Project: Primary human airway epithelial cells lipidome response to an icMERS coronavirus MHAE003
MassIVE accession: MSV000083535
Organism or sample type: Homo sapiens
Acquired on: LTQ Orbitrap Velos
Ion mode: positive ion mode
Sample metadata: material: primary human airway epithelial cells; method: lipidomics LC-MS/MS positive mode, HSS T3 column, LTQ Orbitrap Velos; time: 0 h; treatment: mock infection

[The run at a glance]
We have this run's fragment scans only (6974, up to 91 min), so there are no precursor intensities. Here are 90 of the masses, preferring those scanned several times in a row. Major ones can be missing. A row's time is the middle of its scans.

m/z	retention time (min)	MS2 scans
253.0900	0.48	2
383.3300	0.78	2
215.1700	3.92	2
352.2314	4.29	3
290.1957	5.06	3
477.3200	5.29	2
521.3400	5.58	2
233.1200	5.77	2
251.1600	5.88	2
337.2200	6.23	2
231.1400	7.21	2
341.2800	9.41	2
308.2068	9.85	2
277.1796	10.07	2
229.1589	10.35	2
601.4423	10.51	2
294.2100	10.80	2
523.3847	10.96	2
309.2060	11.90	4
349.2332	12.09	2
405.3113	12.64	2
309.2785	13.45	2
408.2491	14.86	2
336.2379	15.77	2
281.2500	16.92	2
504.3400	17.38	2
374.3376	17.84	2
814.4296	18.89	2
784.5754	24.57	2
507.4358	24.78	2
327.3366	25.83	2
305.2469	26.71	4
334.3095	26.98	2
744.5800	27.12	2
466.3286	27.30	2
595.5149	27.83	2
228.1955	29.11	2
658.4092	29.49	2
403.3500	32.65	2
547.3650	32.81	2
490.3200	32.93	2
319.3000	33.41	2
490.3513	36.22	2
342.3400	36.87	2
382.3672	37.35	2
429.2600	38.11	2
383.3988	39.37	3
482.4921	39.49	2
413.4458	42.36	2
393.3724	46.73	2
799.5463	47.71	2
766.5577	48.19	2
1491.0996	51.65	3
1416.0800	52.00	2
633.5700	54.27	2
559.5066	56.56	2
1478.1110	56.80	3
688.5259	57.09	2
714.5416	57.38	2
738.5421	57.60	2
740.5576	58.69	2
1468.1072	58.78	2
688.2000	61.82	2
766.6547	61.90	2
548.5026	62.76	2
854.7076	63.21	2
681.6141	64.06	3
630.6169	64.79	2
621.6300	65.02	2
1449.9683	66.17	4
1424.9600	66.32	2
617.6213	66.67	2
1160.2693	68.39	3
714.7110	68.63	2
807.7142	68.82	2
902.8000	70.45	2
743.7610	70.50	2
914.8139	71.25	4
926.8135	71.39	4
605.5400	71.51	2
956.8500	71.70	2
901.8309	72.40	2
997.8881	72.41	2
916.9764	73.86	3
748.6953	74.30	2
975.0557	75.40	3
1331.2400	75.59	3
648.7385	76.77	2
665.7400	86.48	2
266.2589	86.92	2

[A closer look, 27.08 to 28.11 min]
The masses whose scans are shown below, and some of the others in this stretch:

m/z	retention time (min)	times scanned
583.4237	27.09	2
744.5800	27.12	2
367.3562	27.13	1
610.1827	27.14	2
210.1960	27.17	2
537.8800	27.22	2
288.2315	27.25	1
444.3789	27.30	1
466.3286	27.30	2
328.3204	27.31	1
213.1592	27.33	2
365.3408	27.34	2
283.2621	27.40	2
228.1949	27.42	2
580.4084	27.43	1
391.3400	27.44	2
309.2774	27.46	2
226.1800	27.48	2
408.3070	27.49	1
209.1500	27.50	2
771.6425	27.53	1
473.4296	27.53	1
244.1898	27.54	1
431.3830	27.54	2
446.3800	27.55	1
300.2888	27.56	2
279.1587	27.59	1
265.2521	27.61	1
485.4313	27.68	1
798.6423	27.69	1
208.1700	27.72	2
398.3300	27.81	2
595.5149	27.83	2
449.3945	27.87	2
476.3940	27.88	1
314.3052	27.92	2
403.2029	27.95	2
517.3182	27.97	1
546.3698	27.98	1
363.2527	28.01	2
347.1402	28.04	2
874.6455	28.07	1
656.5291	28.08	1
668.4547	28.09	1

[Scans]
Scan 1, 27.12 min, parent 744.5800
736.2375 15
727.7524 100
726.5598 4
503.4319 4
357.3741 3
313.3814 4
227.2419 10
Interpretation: Ion formula probably C38H82NO12+. A better scan would help confirm this. Some main peaks are unassigned, so the spectrum may be mixed.

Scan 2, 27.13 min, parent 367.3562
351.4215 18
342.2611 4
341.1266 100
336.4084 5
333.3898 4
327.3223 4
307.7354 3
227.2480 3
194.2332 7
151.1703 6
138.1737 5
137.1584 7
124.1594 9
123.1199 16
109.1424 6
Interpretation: Ion formula probably C24H47O2+. Some main peaks are unassigned, so the spectrum may be mixed.

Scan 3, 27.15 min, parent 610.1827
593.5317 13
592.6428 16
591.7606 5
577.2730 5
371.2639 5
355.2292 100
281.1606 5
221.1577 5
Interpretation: Likely siloxane background ion. A better scan would help confirm this.

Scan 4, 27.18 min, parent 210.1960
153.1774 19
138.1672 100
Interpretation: Composition C12H24N3+; not identified further. A better scan would help confirm this. Some main peaks are unassigned, so the spectrum may be mixed.

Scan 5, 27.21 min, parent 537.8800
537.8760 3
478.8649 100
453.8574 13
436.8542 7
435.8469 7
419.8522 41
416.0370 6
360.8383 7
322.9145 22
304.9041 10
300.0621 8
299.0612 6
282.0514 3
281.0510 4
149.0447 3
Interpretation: Likely inorganic or metal-containing ion.

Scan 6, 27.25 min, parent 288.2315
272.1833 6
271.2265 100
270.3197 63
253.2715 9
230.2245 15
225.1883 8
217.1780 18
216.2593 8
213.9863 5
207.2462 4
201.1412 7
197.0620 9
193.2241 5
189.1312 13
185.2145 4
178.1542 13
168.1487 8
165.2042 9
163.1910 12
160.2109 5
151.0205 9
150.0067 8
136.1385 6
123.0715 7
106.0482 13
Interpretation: Ion formula probably C19H30NO+. A better scan would help confirm this.

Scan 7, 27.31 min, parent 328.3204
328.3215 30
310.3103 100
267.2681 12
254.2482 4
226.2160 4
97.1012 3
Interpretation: [M+H]+ of C20H41NO2; a weak lead is NAE 18:0, CCCCCCCCCCCCCCCCCC(=O)NCCO or something close to it.
Ranked candidates for C20H41NO2 [M+H]+:
- NAE 18:0, CCCCCCCCCCCCCCCCCC(=O)NCCO: 0.35
- N-(hydroxymethyl)-N-methyloctadecanamide, CCCCCCCCCCCCCCCCCC(=O)N(C)CO: 0.07
- not listed: 0.58
Fragment ions:
- 328.3215 C20H42NO2+ (precursor)
- 310.3103 C20H40NO+ (loss of H2O)
- 267.2681 C18H35O+ (loss of C2H7NO)

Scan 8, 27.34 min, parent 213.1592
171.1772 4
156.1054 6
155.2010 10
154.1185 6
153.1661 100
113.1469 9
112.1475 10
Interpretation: Composition C11H21N2O2+; not identified further. A better scan would help confirm this. Some main peaks are unassigned, so the spectrum may be mixed.

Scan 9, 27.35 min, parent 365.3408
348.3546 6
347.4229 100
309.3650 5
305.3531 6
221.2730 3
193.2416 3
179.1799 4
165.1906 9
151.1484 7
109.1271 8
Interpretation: Composition C24H45O2+; not identified further. A better scan would help confirm this. Some main peaks are unassigned, so the spectrum may be mixed.

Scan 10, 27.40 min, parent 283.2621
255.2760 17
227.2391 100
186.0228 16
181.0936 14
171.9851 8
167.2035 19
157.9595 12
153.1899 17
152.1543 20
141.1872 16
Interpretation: Ion formula probably C18H35O2+. Some main peaks are unassigned, so the spectrum may be mixed.

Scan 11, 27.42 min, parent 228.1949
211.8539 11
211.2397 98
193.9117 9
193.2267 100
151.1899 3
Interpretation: Composition C13H26NO2+; not identified further. A better scan would help confirm this. Some main peaks are unassigned, so the spectrum may be mixed.

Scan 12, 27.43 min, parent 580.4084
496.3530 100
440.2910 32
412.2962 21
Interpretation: Ion formula probably C35H54N3O4+.
Fragment ions:
- 496.3530 C30H46N3O3+ (loss of C5H8O)
- 440.2910 C26H38N3O3+
- 412.2962 C25H38N3O2+

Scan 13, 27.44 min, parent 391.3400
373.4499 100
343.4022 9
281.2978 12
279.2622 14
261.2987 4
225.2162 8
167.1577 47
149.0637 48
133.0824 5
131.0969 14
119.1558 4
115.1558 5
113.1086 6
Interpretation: Composition C22H47O5+; not identified further. A better scan would help confirm this. Some main peaks are unassigned, so the spectrum may be mixed.

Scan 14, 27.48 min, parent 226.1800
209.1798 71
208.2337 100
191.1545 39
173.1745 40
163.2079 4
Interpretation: Composition C13H24NO2+; not identified further. A better scan would help confirm this. Some main peaks are unassigned, so the spectrum may be mixed.

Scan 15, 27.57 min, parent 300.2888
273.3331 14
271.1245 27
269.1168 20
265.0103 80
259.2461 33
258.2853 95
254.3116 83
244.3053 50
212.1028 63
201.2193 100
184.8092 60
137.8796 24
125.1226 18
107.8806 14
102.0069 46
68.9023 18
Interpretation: Composition C18H38NO2+; not identified further. Some main peaks are unassigned, so the spectrum may be mixed.

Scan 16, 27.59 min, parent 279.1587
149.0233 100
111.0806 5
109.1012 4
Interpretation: [M+H]+ of C16H22O4; a weak lead is Dibutyl phthalate, CCCCOC(=O)c1ccccc1C(=O)OCCCC or something close to it.
Fragment ions:
- 149.0233 C8H5O3+
- 111.0806 C7H11O+

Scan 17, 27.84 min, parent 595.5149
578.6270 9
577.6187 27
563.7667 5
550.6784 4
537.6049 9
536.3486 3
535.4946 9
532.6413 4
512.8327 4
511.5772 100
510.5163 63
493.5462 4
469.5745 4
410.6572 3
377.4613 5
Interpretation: Likely inorganic or metal-containing ion.

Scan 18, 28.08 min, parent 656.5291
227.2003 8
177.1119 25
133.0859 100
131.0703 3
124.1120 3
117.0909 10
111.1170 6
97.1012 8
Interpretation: [M+NH4]+ of C34H70O10; a weak lead is CCCCCCCCCCCCCCCCOCCOCCOCCOCCOCCOCCOCCOCCOCCO or something close to it.
Fragment ions:
- 227.2003 C14H27O2+
- 117.0909 C6H13O2+
- 111.1170 C8H15+
- 97.1012 C7H13+

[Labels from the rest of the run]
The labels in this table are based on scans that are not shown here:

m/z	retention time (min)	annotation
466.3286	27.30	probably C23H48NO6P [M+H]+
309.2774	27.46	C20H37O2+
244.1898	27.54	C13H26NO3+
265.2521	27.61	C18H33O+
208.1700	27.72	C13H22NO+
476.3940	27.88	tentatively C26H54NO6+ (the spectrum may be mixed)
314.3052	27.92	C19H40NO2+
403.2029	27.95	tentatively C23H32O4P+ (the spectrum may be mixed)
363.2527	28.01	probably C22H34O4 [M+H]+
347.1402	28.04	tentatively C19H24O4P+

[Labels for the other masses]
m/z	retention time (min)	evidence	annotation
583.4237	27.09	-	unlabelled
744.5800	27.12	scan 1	tentatively C38H82NO12+ (the spectrum may be mixed)
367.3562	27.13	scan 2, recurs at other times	tentatively C24H47O2+ (the spectrum may be mixed) (perhaps background, or a peak's tail)
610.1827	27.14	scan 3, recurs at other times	probably a siloxane background ion (perhaps background, or a peak's tail)
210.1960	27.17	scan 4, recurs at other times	probably C12H24N3+ (the spectrum may be mixed) (perhaps background, or a peak's tail)
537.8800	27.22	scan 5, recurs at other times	probably an inorganic or metal-containing ion (perhaps background, or a peak's tail)
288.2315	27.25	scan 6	tentatively C19H30NO+
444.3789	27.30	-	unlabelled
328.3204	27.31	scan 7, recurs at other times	tentatively NAE 18:0 or an isomer, C20H41NO2 [M+H]+ (perhaps background, or a peak's tail)
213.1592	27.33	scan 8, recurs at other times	probably C11H21N2O2+ (the spectrum may be mixed) (perhaps background, or a peak's tail)
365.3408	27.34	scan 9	probably C24H45O2+ (the spectrum may be mixed)
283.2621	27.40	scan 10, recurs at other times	tentatively C18H35O2+ (the spectrum may be mixed) (perhaps background, or a peak's tail)
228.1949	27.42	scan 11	probably C13H26NO2+ (the spectrum may be mixed)
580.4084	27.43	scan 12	tentatively C35H54N3O4+
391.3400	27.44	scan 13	probably C22H47O5+ (the spectrum may be mixed)
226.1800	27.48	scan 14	probably C13H24NO2+ (the spectrum may be mixed)
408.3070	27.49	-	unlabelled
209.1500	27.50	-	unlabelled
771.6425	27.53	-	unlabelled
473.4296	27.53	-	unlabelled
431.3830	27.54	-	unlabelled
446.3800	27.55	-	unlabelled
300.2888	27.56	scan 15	probably C18H38NO2+ (the spectrum may be mixed)
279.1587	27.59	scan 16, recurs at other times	tentatively Dibutyl phthalate or an isomer, C16H22O4 [M+H]+, usually a lab contaminant (perhaps background, or a peak's tail)
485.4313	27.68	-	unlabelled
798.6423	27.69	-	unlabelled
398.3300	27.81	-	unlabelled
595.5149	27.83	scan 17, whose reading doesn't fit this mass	unlabelled
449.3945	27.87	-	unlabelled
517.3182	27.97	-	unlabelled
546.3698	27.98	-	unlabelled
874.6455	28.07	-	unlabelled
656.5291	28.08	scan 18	tentatively CCCCCCCCCCCCCCCCOCCOCCOCCOCCOCCOCCOCCOCCOCCO or an isomer, C34H70O10 [M+NH4]+, usually a lab contaminant
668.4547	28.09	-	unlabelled